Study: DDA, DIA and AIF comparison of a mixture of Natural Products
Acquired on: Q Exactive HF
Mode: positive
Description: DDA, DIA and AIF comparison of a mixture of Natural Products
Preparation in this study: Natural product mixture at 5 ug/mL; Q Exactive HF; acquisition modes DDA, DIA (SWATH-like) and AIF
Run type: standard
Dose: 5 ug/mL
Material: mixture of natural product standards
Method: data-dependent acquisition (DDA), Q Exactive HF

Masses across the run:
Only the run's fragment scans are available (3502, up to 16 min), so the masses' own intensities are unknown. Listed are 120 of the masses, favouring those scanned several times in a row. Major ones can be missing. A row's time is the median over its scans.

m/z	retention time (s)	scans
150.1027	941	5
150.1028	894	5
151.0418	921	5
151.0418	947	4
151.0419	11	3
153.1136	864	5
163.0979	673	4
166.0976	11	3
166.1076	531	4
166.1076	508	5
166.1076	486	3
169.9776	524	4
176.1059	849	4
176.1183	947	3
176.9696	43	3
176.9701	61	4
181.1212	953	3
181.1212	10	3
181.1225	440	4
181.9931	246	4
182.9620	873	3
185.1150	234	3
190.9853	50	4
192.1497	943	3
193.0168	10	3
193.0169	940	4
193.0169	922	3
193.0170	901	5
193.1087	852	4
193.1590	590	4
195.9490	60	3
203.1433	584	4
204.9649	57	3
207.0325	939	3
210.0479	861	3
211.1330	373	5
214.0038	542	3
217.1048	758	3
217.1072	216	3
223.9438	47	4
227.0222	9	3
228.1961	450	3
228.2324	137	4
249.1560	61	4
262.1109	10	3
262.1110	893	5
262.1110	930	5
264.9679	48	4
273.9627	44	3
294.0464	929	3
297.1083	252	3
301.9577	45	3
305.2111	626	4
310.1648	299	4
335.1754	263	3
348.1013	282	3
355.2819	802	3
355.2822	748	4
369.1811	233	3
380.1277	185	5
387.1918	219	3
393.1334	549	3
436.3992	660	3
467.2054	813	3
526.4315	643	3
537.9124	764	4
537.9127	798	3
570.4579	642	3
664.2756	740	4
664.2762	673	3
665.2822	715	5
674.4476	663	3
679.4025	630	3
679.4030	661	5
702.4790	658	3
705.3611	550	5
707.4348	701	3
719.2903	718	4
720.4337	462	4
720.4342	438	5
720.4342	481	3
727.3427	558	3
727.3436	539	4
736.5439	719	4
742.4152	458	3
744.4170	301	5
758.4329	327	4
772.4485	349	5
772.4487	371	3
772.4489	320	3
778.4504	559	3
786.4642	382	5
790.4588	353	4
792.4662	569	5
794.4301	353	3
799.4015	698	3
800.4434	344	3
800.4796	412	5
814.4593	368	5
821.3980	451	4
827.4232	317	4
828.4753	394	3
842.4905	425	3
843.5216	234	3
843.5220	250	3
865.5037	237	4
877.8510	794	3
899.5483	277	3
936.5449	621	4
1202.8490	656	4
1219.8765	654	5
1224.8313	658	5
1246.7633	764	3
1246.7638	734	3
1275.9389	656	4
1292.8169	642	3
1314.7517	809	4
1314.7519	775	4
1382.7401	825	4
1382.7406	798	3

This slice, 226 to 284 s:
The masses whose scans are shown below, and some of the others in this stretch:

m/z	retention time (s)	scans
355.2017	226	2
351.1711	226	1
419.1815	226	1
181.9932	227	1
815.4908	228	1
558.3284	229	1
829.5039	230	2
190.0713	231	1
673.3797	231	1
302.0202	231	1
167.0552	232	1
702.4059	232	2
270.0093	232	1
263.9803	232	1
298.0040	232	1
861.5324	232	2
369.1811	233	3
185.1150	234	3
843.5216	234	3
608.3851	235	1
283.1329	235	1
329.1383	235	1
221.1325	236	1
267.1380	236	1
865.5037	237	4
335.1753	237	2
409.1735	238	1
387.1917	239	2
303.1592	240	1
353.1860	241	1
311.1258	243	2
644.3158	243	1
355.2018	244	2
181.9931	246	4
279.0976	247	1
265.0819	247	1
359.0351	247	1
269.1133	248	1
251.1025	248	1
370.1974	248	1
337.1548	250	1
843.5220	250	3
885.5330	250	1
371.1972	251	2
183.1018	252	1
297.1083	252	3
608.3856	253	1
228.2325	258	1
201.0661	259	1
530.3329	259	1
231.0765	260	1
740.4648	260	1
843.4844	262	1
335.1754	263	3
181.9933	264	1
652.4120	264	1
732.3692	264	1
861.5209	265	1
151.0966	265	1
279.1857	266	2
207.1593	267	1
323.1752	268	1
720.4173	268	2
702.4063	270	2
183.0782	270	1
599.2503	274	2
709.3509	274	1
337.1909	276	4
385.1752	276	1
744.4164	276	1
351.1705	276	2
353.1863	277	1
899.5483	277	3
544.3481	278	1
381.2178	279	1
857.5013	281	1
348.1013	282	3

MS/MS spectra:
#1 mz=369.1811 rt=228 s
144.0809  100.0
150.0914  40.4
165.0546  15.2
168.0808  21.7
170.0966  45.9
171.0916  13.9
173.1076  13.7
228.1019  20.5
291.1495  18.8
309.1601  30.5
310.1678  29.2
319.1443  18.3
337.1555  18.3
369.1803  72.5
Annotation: Ion formula C21H25N2O4+; adduct and structure open. Estimated probability 1.00.
Peak assignments:
- m/z 369.1803 C21H25N2O4+ precursor
- m/z 337.1555 C20H21N2O3+
- m/z 319.1443 C20H19N2O2+
- m/z 310.1678 C19H22N2O2+•
- m/z 309.1601 C19H21N2O2+
- m/z 291.1495 C19H19N2O+
- m/z 228.1019 C14H14NO2+
- m/z 173.1076 C11H13N2+
- m/z 171.0916 C11H11N2+
- m/z 170.0966 C12H12N+
- m/z 168.0808 C12H10N+
- m/z 165.0546 C9H9O3+
- m/z 150.0914 C9H12NO+
- m/z 144.0809 C10H10N+

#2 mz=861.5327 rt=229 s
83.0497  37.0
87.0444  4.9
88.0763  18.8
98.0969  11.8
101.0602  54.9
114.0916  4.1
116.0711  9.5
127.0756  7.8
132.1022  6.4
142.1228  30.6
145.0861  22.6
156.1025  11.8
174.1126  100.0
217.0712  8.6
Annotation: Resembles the [M+H]+ spectrum of Spiramycin (COC1C(O)CC(=O)OC(C)CC=CC=CC(OC2CCC(N(C)C)C(C)O2)C(C)CC(CC=O)C1OC1OC(C)C(OC2CC(C)(O)C(O)C(C)O2)C(N(C)C)C1O, m/z 843.5213); the precursor differs by +H2O. (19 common, 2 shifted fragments) Ion formula C43H77N2O15+. Likely change: water added: a hydrated form, or a less dehydrated ion of the same compound. Treat the relationship as a lead only.
Peak assignments:
- m/z 174.1126 C8H16NO3+
- m/z 156.1025 C8H14NO2+
- m/z 145.0861 C7H13O3+
- m/z 142.1228 C8H16NO+
- m/z 132.1022 C6H14NO2+
- m/z 127.0756 C7H11O2+
- m/z 116.0711 C5H10NO2+
- m/z 114.0916 C6H12NO+
- m/z 101.0602 C5H9O2+
- m/z 98.0969 C6H12N+
- m/z 88.0763 C4H10NO+
- m/z 87.0444 C4H7O2+
- m/z 83.0497 C5H7O+

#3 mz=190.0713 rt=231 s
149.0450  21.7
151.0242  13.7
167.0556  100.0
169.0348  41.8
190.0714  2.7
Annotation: Likely siloxane background ion. Estimated probability 0.95.

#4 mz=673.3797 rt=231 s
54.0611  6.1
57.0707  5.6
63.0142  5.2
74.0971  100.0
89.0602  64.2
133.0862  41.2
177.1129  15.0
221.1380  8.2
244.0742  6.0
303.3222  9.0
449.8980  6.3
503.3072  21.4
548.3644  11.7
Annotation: By mass alone: 133.0862 C6H13O3+, 89.0602 C4H9O2+. Possible markers: 133.0862 (polyethylene glycol unit), 89.0602 (polyethylene glycol unit). Formula: undetermined. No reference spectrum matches.

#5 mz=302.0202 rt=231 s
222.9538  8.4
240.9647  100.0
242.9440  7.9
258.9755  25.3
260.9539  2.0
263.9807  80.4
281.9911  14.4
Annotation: Likely inorganic or metal-containing ion. Estimated probability 0.80.

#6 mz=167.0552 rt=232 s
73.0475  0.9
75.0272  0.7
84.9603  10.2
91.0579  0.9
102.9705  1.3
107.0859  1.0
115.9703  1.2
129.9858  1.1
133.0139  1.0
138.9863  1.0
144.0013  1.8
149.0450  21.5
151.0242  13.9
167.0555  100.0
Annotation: Ion formula probably C5H11O6+. The call may need more than this one scan. Estimated probability 0.70.
Candidates for C5H10O6 [M+H]+, with the chance of each:
- Xylonic acid, O=C(O)C(O)C(O)C(O)CO (21%)
- Xylan,Birch, OC1OC(O)C(O)C(O)C1O (4%)
- something else (75%)
Peak assignments:
- m/z 167.0555 C5H11O6+ precursor
- m/z 151.0242 C4H7O6+
- m/z 149.0450 C5H9O5+
- m/z 133.0139 C4H5O5+

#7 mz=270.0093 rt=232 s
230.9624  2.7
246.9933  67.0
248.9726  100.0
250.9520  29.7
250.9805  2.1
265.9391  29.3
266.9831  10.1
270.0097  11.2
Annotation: Likely inorganic or metal-containing ion. Estimated probability 0.80.

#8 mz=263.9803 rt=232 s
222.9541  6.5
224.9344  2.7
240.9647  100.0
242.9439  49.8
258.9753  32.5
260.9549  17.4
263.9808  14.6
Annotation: Likely inorganic or metal-containing ion. Estimated probability 0.80.

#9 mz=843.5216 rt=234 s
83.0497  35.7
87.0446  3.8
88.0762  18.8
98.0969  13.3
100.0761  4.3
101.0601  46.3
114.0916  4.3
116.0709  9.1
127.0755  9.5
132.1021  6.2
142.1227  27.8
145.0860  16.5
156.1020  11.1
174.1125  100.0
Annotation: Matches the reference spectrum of Spiramycin. Formula C43H74N2O14, ion [M+H]+, structure COC1C(O)CC(=O)OC(C)CC=CC=CC(OC2CCC(N(C)C)C(C)O2)C(C)CC(CC=O)C1OC1OC(C)C(OC2CC(C)(O)C(O)C(C)O2)C(N(C)C)C1O. Compound class: Organooxygen compounds.
Peak assignments:
- m/z 174.1125 C8H16NO3+
- m/z 156.1020 C8H14NO2+
- m/z 145.0860 C7H13O3+
- m/z 142.1227 C8H16NO+
- m/z 132.1021 C6H14NO2+
- m/z 127.0755 C7H11O2+
- m/z 116.0709 C5H10NO2+
- m/z 114.0916 C6H12NO+
- m/z 101.0601 C5H9O2+
- m/z 100.0761 C5H10NO+
- m/z 98.0969 C6H12N+
- m/z 88.0762 C4H10NO+
- m/z 87.0446 C4H7O2+
- m/z 83.0497 C5H7O+

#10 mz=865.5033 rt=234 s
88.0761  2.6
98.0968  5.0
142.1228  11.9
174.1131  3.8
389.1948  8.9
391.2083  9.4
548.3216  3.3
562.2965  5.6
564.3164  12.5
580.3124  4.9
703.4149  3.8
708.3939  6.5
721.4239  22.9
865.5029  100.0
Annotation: Comes out with scan 9, and together they fit one molecule, C43H74N2O14, as [M+H]+ there and [M+Na]+ here. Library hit: Spiramycin; C43H74N2O14; [M+Na]+; COC1C(O)CC(=O)OC(C)CC=CC=CC(OC2CCC(N(C)C)C(C)O2)C(C)CC(CC=O)C1OC1OC(C)C(OC2CC(C)(O)C(O)C(C)O2)C(N(C)C)C1O. Compound class: Organooxygen compounds.
Peak assignments:
- m/z 865.5029 C43H74N2NaO14+ precursor
- m/z 721.4239 C36H62N2NaO11+
- m/z 708.3939 C35H59NNaO12+
- m/z 703.4149 C36H60N2NaO10+
- m/z 580.3124 C30H46NO10+
- m/z 391.2083 C17H31N2O8+
- m/z 389.1948 C20H30NaO6+
- m/z 174.1131 C8H16NO3+
- m/z 142.1228 C8H16NO+
- m/z 98.0968 C6H12N+
- m/z 88.0761 C4H10NO+

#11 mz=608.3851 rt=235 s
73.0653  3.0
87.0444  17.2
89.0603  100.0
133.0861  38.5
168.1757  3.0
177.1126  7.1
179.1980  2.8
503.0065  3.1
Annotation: Best structure, with high confidence: HO-PEG13-OH, OCCOCCOCCOCCOCCOCCOCCOCCOCCOCCOCCOCCOCCO (C26H54O14, [M+NH4]+). Estimated probability 0.97. Likely class: Organooxygen compounds.
Candidates for C26H54O14 [M+NH4]+, with the chance of each:
- HO-PEG13-OH, OCCOCCOCCOCCOCCOCCOCCOCCOCCOCCOCCOCCOCCO (97%)
- something else (3%)
Peak assignments:
- m/z 177.1126 C8H17O4+
- m/z 133.0861 C6H13O3+
- m/z 89.0603 C4H9O2+
- m/z 87.0444 C4H7O2+

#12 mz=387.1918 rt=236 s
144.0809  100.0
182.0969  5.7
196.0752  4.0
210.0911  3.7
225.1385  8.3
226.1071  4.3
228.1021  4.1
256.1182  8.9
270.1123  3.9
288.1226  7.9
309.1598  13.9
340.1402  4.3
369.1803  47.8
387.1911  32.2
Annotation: C21H27N2O5+; most likely C21H26N2O5 as [M+H]+. No structure assigned. Estimated probability 0.95.
Peak assignments:
- m/z 387.1911 C21H27N2O5+ precursor
- m/z 369.1803 C21H25N2O4+
- m/z 309.1598 C19H21N2O2+
- m/z 288.1226 C16H18NO4+
- m/z 256.1182 C12H18NO5+
- m/z 228.1021 C14H14NO2+
- m/z 226.1071 C11H16NO4+
- m/z 225.1385 C15H17N2+
- m/z 182.0969 C13H12N+
- m/z 144.0809 C10H10N+

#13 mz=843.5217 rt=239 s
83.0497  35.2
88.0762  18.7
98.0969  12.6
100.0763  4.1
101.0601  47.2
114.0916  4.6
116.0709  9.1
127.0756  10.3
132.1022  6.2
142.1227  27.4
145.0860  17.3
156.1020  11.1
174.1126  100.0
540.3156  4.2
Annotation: Spiramycin, C43H74N2O14, [M+H]+, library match (level 2). SMILES COC1C(O)CC(=O)OC(C)CC=CC=CC(OC2CCC(N(C)C)C(C)O2)C(C)CC(CC=O)C1OC1OC(C)C(OC2CC(C)(O)C(O)C(C)O2)C(N(C)C)C1O. (Organic oxygen compounds > Organooxygen compounds).
Peak assignments:
- m/z 174.1126 C8H16NO3+
- m/z 156.1020 C8H14NO2+
- m/z 145.0860 C7H13O3+
- m/z 142.1227 C8H16NO+
- m/z 132.1022 C6H14NO2+
- m/z 127.0756 C7H11O2+
- m/z 116.0709 C5H10NO2+
- m/z 114.0916 C6H12NO+
- m/z 101.0601 C5H9O2+
- m/z 100.0763 C5H10NO+
- m/z 98.0969 C6H12N+
- m/z 88.0762 C4H10NO+
- m/z 83.0497 C5H7O+

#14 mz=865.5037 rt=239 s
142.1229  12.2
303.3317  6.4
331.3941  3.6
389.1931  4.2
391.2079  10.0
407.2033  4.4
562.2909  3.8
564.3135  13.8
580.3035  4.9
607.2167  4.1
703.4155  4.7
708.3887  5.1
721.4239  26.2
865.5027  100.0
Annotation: Elutes with scan 9, and the two masses fit one molecule, C43H74N2O14, as [M+H]+ there and [M+Na]+ here. Formula C43H74N2O14, ion [M+Na]+. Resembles Spiramycin (COC1C(O)CC(=O)OC(C)CC=CC=CC(OC2CCC(N(C)C)C(C)O2)C(C)CC(CC=O)C1OC1OC(C)C(OC2CC(C)(O)C(O)C(C)O2)C(N(C)C)C1O) but not peak for peak; possibly an isomer. (Organic oxygen compounds > Organooxygen compounds).
Peak assignments:
- m/z 865.5027 C43H74N2NaO14+ precursor
- m/z 721.4239 C36H62N2NaO11+
- m/z 703.4155 C36H60N2NaO10+
- m/z 564.3135 C28H47NNaO9+
- m/z 391.2079 C17H31N2O8+
- m/z 142.1229 C8H16NO+

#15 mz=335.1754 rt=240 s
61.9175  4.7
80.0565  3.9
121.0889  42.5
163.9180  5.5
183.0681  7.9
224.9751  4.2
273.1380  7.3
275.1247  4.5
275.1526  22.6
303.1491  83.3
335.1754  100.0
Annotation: Ion formula C21H23N2O2+; adduct and structure open. Estimated probability 1.00.
Candidates for C21H22N2O2 [M+H]+, with the chance of each:
- C=CC12C=CCN3CCC4(C(=C(C(=O)OC)C1)Nc1ccccc14)C32 (13%)
- something else (87%)
Peak assignments:
- m/z 335.1754 C21H23N2O2+ precursor
- m/z 303.1491 C20H19N2O+
- m/z 121.0889 C8H11N+•

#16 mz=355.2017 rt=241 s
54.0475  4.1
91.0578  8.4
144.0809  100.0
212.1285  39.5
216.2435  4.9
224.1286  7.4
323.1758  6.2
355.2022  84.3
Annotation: Ion formula C21H27N2O3+; adduct and structure open. Estimated probability 1.00.
Peak assignments:
- m/z 355.2022 C21H27N2O3+ precursor
- m/z 323.1758 C20H23N2O2+
- m/z 224.1286 C12H18NO3+
- m/z 212.1285 C11H18NO3+
- m/z 144.0809 C10H10N+

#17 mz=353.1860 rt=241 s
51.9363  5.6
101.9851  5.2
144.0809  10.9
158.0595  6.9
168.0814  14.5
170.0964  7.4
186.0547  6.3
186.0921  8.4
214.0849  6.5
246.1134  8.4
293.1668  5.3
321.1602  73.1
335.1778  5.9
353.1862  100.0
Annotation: C21H25N2O3+; most likely C21H24N2O3 as [M+H]+. No structure assigned. Estimated probability 0.92.
Peak assignments:
- m/z 353.1862 C21H25N2O3+ precursor
- m/z 321.1602 C20H21N2O2+
- m/z 246.1134 C14H16NO3+
- m/z 186.0921 C12H12NO+
- m/z 186.0547 C11H8NO2+
- m/z 170.0964 C12H12N+
- m/z 168.0814 C12H10N+
- m/z 158.0595 C10H8NO+
- m/z 144.0809 C10H10N+

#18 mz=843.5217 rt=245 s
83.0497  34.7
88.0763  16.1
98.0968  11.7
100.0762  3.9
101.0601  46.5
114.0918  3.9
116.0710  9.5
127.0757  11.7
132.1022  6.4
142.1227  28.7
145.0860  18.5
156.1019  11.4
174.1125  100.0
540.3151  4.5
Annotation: [M+H]+, C43H74N2O14, C1(N(C)C)C(O)C(OC2C(CC=O)CC(C)C(OC3CCC(N(C)C)C(C)O3)C=CC=CCC(C)OC(=O)CC(O)C2OC)OC(C)C1OC1CC(C)(O)C(O)C(C)O1, Spiramycin [level 2]. (Organic oxygen compounds / Organooxygen compounds).
Peak assignments:
- m/z 174.1125 C8H16NO3+
- m/z 156.1019 C8H14NO2+
- m/z 145.0860 C7H13O3+
- m/z 142.1227 C8H16NO+
- m/z 132.1022 C6H14NO2+
- m/z 127.0757 C7H11O2+
- m/z 116.0710 C5H10NO2+
- m/z 114.0918 C6H12NO+
- m/z 101.0601 C5H9O2+
- m/z 100.0762 C5H10NO+
- m/z 98.0968 C6H12N+
- m/z 88.0763 C4H10NO+
- m/z 83.0497 C5H7O+

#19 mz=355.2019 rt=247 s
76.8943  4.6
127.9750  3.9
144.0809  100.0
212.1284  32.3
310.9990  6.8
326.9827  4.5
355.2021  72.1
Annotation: Ion formula C21H27N2O3+; adduct and structure open. Estimated probability 1.00.
Peak assignments:
- m/z 355.2021 C21H27N2O3+ precursor
- m/z 212.1284 C11H18NO3+
- m/z 144.0809 C10H10N+

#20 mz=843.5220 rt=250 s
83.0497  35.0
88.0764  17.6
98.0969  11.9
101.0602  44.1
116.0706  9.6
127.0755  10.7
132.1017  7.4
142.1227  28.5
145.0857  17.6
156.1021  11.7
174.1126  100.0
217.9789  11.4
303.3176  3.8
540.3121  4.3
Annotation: [M+H]+ of Spiramycin (C43H74N2O14); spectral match. COC1C(O)CC(=O)OC(C)CC=CC=CC(OC2CCC(N(C)C)C(C)O2)C(C)CC(CC=O)C1OC1OC(C)C(OC2CC(C)(O)C(O)C(C)O2)C(N(C)C)C1O. (Organic oxygen compounds > Organooxygen compounds).
Peak assignments:
- m/z 174.1126 C8H16NO3+
- m/z 156.1021 C8H14NO2+
- m/z 145.0857 C7H13O3+
- m/z 142.1227 C8H16NO+
- m/z 132.1017 C6H14NO2+
- m/z 127.0755 C7H11O2+
- m/z 116.0706 C5H10NO2+
- m/z 101.0602 C5H9O2+
- m/z 98.0969 C6H12N+
- m/z 88.0764 C4H10NO+
- m/z 83.0497 C5H7O+

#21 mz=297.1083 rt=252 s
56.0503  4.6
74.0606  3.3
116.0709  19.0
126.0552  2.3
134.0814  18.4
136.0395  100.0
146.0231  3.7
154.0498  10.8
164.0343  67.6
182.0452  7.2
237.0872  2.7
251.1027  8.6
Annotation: Level 3: C13H16N2O6 | [M+H]+ | methyl 2-[(3-formamido-2-hydroxybenzoyl)amino]-3-hydroxybutanoate or isomer | N(C=O)c1cccc(C(=O)NC(C(=O)OC)C(C)O)c1O. Class: Benzenoids > Benzene and substituted derivatives.
Peak assignments:
- m/z 251.1027 C12H15N2O4+
- m/z 237.0872 C11H13N2O4+
- m/z 182.0452 C8H8NO4+
- m/z 164.0343 C8H6NO3+
- m/z 154.0498 C7H8NO3+
- m/z 136.0395 C7H6NO2+
- m/z 134.0814 C5H12NO3+
- m/z 126.0552 C6H8NO2+
- m/z 116.0709 C5H10NO2+
- m/z 74.0606 C3H8NO+

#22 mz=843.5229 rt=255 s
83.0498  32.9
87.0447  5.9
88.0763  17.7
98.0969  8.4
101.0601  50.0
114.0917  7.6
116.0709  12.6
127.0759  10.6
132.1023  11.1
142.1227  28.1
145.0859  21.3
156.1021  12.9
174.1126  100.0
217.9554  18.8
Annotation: Level 2: Spiramycin | C43H74N2O14 | [M+H]+ | C1CC(OC2C=CC=CCC(C)OC(=O)CC(O)C(OC)C(OC3OC(C)C(OC4CC(C)(O)C(O)C(C)O4)C(N(C)C)C3O)C(CC=O)CC2C)OC(C)C1N(C)C Isomers are not excluded. Class: Organic oxygen compounds > Organooxygen compounds.
Peak assignments:
- m/z 174.1126 C8H16NO3+
- m/z 156.1021 C8H14NO2+
- m/z 145.0859 C7H13O3+
- m/z 142.1227 C8H16NO+
- m/z 132.1023 C6H14NO2+
- m/z 127.0759 C7H11O2+
- m/z 116.0709 C5H10NO2+
- m/z 114.0917 C6H12NO+
- m/z 101.0601 C5H9O2+
- m/z 98.0969 C6H12N+
- m/z 88.0763 C4H10NO+
- m/z 87.0447 C4H7O2+
- m/z 83.0498 C5H7O+

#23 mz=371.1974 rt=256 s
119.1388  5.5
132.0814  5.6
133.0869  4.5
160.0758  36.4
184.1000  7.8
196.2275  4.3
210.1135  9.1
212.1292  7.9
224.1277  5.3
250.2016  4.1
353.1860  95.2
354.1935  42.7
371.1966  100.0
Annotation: C21H27N2O4+; most likely C21H26N2O4 as [M+H]+. No structure assigned. Estimated probability 0.98. Likely class: Yohimbine alkaloids.
Candidates for C21H26N2O4 [M+H]+, with the chance of each:
- COC(=O)C1C(O)CCC2CN3CCC4(O)C(=Nc5ccccc54)C3CC21 (27%)
- COC(=O)C1C(O)CCC2CN3CCc4c(n(O)c5ccccc45)C3CC21 (9%)
- Yohimbine beta-N-oxide, COC(=O)C1C(O)CCC2C[N+]3([O-])CCc4c([nH]c5ccccc45)C3CC21 (4%)
- something else (60%)
Peak assignments:
- m/z 371.1966 C21H27N2O4+ precursor
- m/z 354.1935 C21H26N2O3+•
- m/z 353.1860 C21H25N2O3+
- m/z 224.1277 C12H18NO3+
- m/z 212.1292 C11H18NO3+
- m/z 210.1135 C11H16NO3+
- m/z 160.0758 C10H10NO+
- m/z 132.0814 C9H10N+

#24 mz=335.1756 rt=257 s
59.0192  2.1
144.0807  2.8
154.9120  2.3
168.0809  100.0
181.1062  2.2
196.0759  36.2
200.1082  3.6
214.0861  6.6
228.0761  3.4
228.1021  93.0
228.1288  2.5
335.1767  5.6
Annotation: C21H23N2O2+; most likely C21H22N2O2 as [M+H]+. No structure assigned. Estimated probability 0.86.
Candidates, with the chance of each:
- C=C(C(=O)OC)c1[nH]c2ccccc2c1CC[n+]1cccc(CC)c1 as [M]+ (6%)
- Lochnericine, CCC12CC(C(=O)OC)=C3Nc4ccccc4C34CCN(CC3OC31)C42 as [M+H-H2O]+ (5%)
- C=CC12C=CCN3CCC4(C(=C(C(=O)OC)C1)Nc1ccccc14)C32 as [M+H]+ (4%)
- something else (85%)
Peak assignments:
- m/z 335.1767 C21H23N2O2+ precursor
- m/z 228.1021 C14H14NO2+
- m/z 214.0861 C13H12NO2+
- m/z 196.0759 C13H10NO+
- m/z 168.0809 C12H10N+

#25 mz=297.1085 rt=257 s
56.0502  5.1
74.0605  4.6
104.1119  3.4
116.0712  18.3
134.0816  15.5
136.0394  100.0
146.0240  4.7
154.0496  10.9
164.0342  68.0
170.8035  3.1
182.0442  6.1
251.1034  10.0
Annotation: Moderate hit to methyl 2-[(3-formamido-2-hydroxybenzoyl)amino]-3-hydroxybutanoate, COC(=O)C(NC(=O)c1cccc(NC=O)c1O)C(C)O; C13H16N2O6 as [M+H]+. The formula is firmer than the structure. (Benzenoids > Benzene and substituted derivatives).
Peak assignments:
- m/z 251.1034 C12H15N2O4+
- m/z 182.0442 C8H8NO4+
- m/z 164.0342 C8H6NO3+
- m/z 154.0496 C7H8NO3+
- m/z 136.0394 C7H6NO2+
- m/z 134.0816 C5H12NO3+
- m/z 116.0712 C5H10NO2+
- m/z 74.0605 C3H8NO+

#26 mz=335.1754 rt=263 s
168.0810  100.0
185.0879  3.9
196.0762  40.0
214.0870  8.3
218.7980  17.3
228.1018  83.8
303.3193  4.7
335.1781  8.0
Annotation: C21H23N2O2+; most likely C21H22N2O2 as [M+H]+. No structure assigned. Estimated probability 0.86.
Candidates, with the chance of each:
- C=C(C(=O)OC)c1[nH]c2ccccc2c1CC[n+]1cccc(CC)c1 as [M]+ (6%)
- Lochnericine, CCC12CC(C(=O)OC)=C3Nc4ccccc4C34CCN(CC3OC31)C42 as [M+H-H2O]+ (5%)
- C=CC12C=CCN3CCC4(C(=C(C(=O)OC)C1)Nc1ccccc14)C32 as [M+H]+ (4%)
- something else (85%)
Peak assignments:
- m/z 335.1781 C21H23N2O2+ precursor
- m/z 228.1018 C14H14NO2+
- m/z 214.0870 C13H12NO2+
- m/z 196.0762 C13H10NO+
- m/z 168.0810 C12H10N+

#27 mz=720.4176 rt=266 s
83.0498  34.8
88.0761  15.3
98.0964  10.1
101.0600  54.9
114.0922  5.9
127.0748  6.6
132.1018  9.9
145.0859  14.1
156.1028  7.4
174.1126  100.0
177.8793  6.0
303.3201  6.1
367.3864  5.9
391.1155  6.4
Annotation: C35H62NO14+; most likely C35H61NO14 as [M+H]+. No structure assigned. Estimated probability 0.97.
Peak assignments:
- m/z 174.1126 C8H16NO3+
- m/z 156.1028 C8H14NO2+
- m/z 145.0859 C7H13O3+
- m/z 132.1018 C6H14NO2+
- m/z 127.0748 C7H11O2+
- m/z 114.0922 C6H12NO+
- m/z 101.0600 C5H9O2+
- m/z 98.0964 C6H12N+
- m/z 88.0761 C4H10NO+
- m/z 83.0498 C5H7O+

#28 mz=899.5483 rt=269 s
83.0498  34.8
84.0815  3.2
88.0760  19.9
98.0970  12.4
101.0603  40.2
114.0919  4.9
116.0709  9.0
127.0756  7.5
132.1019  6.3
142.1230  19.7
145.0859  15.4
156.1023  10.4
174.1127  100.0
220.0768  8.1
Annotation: Ion formula C46H79N2O15+; adduct and structure open. Estimated probability 1.00. Likely class: Organooxygen compounds.
Peak assignments:
- m/z 220.0768 C15H10NO+
- m/z 174.1127 C8H16NO3+
- m/z 156.1023 C8H14NO2+
- m/z 145.0859 C7H13O3+
- m/z 142.1230 C8H16NO+
- m/z 132.1019 C6H14NO2+
- m/z 127.0756 C7H11O2+
- m/z 116.0709 C5H10NO2+
- m/z 114.0919 C6H12NO+
- m/z 101.0603 C5H9O2+
- m/z 98.0970 C6H12N+
- m/z 88.0760 C4H10NO+
- m/z 83.0498 C5H7O+

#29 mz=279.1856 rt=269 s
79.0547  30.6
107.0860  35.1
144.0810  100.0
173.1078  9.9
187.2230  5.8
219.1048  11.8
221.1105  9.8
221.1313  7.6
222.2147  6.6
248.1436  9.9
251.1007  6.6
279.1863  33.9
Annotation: C19H23N2+; most likely C19H22N2 as [M+H]+. No structure assigned. Estimated probability 0.89.
Candidates for C19H22N2 [M+H]+, with the chance of each:
- CCC1=CC2CC3c4[nH]c5ccccc5c4CCN(C2)C13 (33%)
- CCC12C=CC3C(C1)c1[nH]c4ccccc4c1CCN3C2 (6%)
- CC1=CCC2C(C1)CN1CCc3c([nH]c4ccccc34)C21 (5%)
- CCC1=CC2CCC1N1CCc3c([nH]c4ccccc34)C21 (in silico) (3%)
- something else (53%)
Peak assignments:
- m/z 279.1863 C19H23N2+ precursor
- m/z 248.1436 C18H18N+
- m/z 219.1048 C16H13N+•
- m/z 173.1078 C11H13N2+
- m/z 144.0810 C10H10N+
- m/z 107.0860 C8H11+
- m/z 79.0547 C6H7+

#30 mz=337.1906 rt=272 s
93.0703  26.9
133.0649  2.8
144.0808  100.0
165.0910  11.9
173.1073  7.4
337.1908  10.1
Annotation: [M+H]+, C21H24N2O2, CCC1=CC2CN3CCc4c([nH]c5ccccc45)C(C(=O)OC)(C2)C13, Catharanthine [level 2]. Class: Alkaloids and derivatives > Ibogan-type alkaloids.
Peak assignments:
- m/z 337.1908 C21H25N2O2+ precursor
- m/z 173.1073 C11H13N2+
- m/z 165.0910 C10H13O2+
- m/z 144.0808 C10H10N+
- m/z 133.0649 C9H9O+
- m/z 93.0703 C7H9+

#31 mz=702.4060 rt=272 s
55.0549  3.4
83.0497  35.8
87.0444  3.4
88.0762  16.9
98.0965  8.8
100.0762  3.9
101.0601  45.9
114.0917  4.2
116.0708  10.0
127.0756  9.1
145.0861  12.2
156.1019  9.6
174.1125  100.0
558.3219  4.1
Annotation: Comes out with scan 27, and together they fit one molecule, C35H61NO14, as [M+H]+ there and [M+H-H2O]+ here. So this ion is probably C35H60NO13+.
Candidates for C35H59NO13 [M+H]+, with the chance of each:
- Turimycin, COC1C(O)CC(=O)OC(C)CC=CC=CC(O)C(C)CC(CC=O)C1OC1OC(C)C(OC2CC(C)(O)C(O)C(C)O2)C(N(C)C)C1O (52%)
- something else (48%)
Peak assignments:
- m/z 174.1125 C8H16NO3+
- m/z 156.1019 C8H14NO2+
- m/z 145.0861 C7H13O3+
- m/z 127.0756 C7H11O2+
- m/z 116.0708 C5H10NO2+
- m/z 114.0917 C6H12NO+
- m/z 101.0601 C5H9O2+
- m/z 98.0965 C6H12N+
- m/z 88.0762 C4H10NO+
- m/z 83.0497 C5H7O+

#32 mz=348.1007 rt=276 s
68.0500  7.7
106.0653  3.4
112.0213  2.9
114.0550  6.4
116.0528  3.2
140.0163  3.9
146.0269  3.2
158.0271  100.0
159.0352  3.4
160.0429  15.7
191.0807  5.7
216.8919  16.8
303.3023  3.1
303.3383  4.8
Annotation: C16H18N3O4S+; most likely C16H17N3O4S as [M+H]+. No structure assigned. Estimated probability 0.98. Likely class: Lactams.
Peak assignments:
- m/z 160.0429 C6H10NO2S+
- m/z 158.0271 C6H8NO2S+
- m/z 114.0550 C5H8NO2+
- m/z 68.0500 C4H6N+

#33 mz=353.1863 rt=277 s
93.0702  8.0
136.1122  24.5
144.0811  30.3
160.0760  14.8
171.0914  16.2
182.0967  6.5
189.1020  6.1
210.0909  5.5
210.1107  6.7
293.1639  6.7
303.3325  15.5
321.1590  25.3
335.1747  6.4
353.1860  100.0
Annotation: C21H25N2O3+; most likely C21H24N2O3 as [M+H]+. No structure assigned. Estimated probability 0.91.
Candidates for C21H24N2O3 [M+H]+, with the chance of each:
- 1,2-didehydro-3-hydroxy-2,3-dihydrotabersonine, CCC12C=CCN3CCC4(C(=Nc5ccccc54)C(O)(C(=O)OC)C1)C32 (38%)
- CCC1=CC2CN3CCC4(O)C(=Nc5ccccc54)C(C(=O)OC)(C2)C13 (5%)
- CCC12C=CCN3CCc4c([nH]c5ccccc45)C(C(=O)OC)(C1)OC32 (4%)
- something else (53%)
Peak assignments:
- m/z 353.1860 C21H25N2O3+ precursor
- m/z 210.0909 C14H12NO+
- m/z 189.1020 C11H13N2O+
- m/z 182.0967 C13H12N+
- m/z 171.0914 C11H11N2+
- m/z 160.0760 C10H10NO+
- m/z 144.0811 C10H10N+
- m/z 136.1122 C9H14N+
- m/z 93.0702 C7H9+

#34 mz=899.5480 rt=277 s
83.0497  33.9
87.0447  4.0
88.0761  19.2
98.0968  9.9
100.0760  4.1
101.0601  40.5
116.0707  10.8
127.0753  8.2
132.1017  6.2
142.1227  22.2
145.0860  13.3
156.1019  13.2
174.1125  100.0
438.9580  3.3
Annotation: C46H79N2O15+; most likely C46H78N2O15 as [M+H]+. No structure assigned. Estimated probability 0.93. Likely class: Organooxygen compounds.
Candidates for C46H78N2O15 [M+H]+, with the chance of each:
- Spiramycin III, CCC(=O)OC1CC(=O)OC(C)CC=CC=CC(OC2CCC(N(C)C)C(C)O2)C(C)CC(CC=O)C(OC2OC(C)C(OC3CC(C)(O)C(O)C(C)O3)C(N(C)C)C2O)C1OC (48%)
- CCC(=O)OC1CC(=O)OC(C)CC=CC=CC(OC2CCC(N(C)C)C(C)O2)C(C)CC(OC=O)C(OC2OC(C)C(OC3CC(C)(O)C(O)C(C)O3)C(N(C)C)C2O)C1CC (3%)
- CCC(=O)OC1C(OC2C(CC=O)CC(C)C(OC3CCC(N(C)C)C(C)O3)C=CC=CCC(C)OC(=O)CC(O)C2OC)OC(C)C(OC2CC(C)(O)C(O)C(C)O2)C1N(C)C (3%)
- COC1C(OC(C)=O)CC(=O)OC(C)CC=CC=CC(OC2CCC(N(C)C)C(C)O2)C(C)CC(CC=O)C1OC1OC(C)C(OC2CC(C)(OC)C(O)C(C)O2)C(N(C)C)C1O (in silico) (3%)
- something else (43%)
Peak assignments:
- m/z 174.1125 C8H16NO3+
- m/z 156.1019 C8H14NO2+
- m/z 145.0860 C7H13O3+
- m/z 142.1227 C8H16NO+
- m/z 132.1017 C6H14NO2+
- m/z 127.0753 C7H11O2+
- m/z 116.0707 C5H10NO2+
- m/z 101.0601 C5H9O2+
- m/z 100.0760 C5H10NO+
- m/z 98.0968 C6H12N+
- m/z 88.0761 C4H10NO+
- m/z 87.0447 C4H7O2+
- m/z 83.0497 C5H7O+

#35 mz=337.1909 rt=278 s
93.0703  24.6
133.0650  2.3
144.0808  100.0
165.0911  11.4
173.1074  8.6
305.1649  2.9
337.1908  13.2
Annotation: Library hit: Catharanthine; C21H24N2O2; [M+H]+; CCC1=CC2CN3CCc4c([nH]c5ccccc45)C(C(=O)OC)(C2)C13. (Ibogan-type alkaloids).
Peak assignments:
- m/z 337.1908 C21H25N2O2+ precursor
- m/z 305.1649 C20H21N2O+
- m/z 173.1074 C11H13N2+
- m/z 165.0911 C10H13O2+
- m/z 144.0808 C10H10N+
- m/z 133.0650 C9H9O+
- m/z 93.0703 C7H9+

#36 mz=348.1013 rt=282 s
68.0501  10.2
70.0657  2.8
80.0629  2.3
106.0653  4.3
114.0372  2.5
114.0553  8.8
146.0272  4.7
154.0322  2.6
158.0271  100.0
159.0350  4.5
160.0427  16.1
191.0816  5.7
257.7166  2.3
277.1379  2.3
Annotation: C16H18N3O4S+; most likely C16H17N3O4S as [M+H]+. No structure assigned. Estimated probability 0.99. Likely class: Lactams.
Peak assignments:
- m/z 191.0816 C10H11N2O2+
- m/z 160.0427 C6H10NO2S+
- m/z 158.0271 C6H8NO2S+
- m/z 146.0272 C5H8NO2S+
- m/z 114.0553 C5H8NO2+
- m/z 106.0653 C7H8N+
- m/z 68.0501 C4H6N+

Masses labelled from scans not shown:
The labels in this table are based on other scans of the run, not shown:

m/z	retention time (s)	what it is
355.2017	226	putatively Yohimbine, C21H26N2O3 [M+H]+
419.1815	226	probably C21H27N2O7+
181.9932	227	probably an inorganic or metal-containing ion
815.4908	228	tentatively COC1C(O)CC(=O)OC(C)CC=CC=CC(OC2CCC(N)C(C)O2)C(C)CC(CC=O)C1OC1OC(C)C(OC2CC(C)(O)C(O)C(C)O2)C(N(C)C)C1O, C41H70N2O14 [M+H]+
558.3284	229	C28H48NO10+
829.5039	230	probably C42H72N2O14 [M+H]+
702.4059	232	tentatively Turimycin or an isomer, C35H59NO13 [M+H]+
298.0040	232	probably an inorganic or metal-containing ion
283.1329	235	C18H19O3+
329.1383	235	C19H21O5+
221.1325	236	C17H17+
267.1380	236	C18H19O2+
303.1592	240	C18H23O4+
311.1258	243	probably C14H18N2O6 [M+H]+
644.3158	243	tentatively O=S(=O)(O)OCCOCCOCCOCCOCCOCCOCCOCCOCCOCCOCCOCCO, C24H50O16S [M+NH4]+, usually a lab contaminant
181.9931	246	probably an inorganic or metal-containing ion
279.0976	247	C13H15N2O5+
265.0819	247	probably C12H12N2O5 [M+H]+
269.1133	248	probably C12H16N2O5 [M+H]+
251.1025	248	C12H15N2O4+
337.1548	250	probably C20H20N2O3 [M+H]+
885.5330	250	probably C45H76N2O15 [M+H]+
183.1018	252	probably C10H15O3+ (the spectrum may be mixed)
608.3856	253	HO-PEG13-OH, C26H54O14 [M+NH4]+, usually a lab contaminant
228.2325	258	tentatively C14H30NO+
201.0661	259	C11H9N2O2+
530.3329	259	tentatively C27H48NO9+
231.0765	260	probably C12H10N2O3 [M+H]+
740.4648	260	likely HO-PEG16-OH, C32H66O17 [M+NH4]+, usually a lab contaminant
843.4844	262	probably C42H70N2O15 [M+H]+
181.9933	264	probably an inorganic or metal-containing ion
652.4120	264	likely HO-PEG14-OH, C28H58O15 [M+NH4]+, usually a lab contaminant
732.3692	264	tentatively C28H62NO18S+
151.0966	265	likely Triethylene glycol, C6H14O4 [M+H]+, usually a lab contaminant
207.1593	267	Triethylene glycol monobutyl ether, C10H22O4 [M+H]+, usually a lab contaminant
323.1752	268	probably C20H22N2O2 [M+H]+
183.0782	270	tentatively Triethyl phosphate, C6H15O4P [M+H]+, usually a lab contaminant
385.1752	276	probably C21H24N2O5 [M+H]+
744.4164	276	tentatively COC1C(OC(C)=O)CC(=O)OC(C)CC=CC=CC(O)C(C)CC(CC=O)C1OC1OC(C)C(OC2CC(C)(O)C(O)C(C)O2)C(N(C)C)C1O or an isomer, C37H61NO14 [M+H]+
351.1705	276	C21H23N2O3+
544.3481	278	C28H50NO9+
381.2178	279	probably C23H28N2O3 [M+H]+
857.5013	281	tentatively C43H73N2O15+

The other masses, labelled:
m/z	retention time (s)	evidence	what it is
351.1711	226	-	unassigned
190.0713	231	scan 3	probably a siloxane background ion
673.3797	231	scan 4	unassigned
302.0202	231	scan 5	probably an inorganic or metal-containing ion
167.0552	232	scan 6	tentatively C5H11O6+
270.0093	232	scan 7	probably an inorganic or metal-containing ion
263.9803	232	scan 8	probably an inorganic or metal-containing ion
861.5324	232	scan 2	C43H77N2O15+
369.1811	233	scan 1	C21H25N2O4+
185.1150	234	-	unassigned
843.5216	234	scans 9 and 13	putatively Spiramycin, C43H74N2O14 [M+H]+
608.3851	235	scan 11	HO-PEG13-OH, C26H54O14 [M+NH4]+, usually a lab contaminant
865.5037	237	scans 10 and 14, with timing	probably [M+Na]+ of the molecule that gives 843.5216 (putatively Spiramycin)
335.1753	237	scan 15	C21H23N2O2+
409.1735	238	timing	probably [M+Na]+ of the molecule that gives 387.1917 (C21H26N2O5)
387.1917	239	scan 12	probably C21H26N2O5 [M+H]+
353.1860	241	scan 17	probably C21H24N2O3 [M+H]+
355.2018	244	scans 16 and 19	C21H27N2O3+
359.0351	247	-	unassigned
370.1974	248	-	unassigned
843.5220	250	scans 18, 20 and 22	putatively Spiramycin, C43H74N2O14 [M+H]+
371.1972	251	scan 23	probably C21H26N2O4 [M+H]+
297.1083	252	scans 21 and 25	tentatively methyl 2-[(3-formamido-2-hydroxybenzoyl)amino]-3-hydroxybutanoate or an isomer, C13H16N2O6 [M+H]+
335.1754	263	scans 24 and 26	probably C21H22N2O2 [M+H]+
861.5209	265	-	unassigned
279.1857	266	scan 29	probably C19H22N2 [M+H]+
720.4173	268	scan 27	probably C35H61NO14 [M+H]+
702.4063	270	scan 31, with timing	probably [M+H-H2O]+ of the molecule that gives 720.4173 (C35H61NO14)
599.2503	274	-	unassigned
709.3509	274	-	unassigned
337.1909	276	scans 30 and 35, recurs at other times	putatively Catharanthine, C21H24N2O2 [M+H]+ (perhaps background, or a peak's tail)
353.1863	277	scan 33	probably C21H24N2O3 [M+H]+
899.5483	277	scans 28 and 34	probably C46H78N2O15 [M+H]+
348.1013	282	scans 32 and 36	probably C16H17N3O4S [M+H]+

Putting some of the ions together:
- At 234 s, 2 masses probably come from one molecule, putatively Spiramycin (C43H74N2O14): 843.5216 [M+H]+ and 865.5037 [M+Na]+.
- At 239 s, 2 masses probably come from one molecule, C21H26N2O5: 387.1917 [M+H]+ and 409.1735 [M+Na]+.
- At 268 s, 2 masses probably come from one molecule, C35H61NO14: 720.4173 [M+H]+ and 702.4063 [M+H-H2O]+.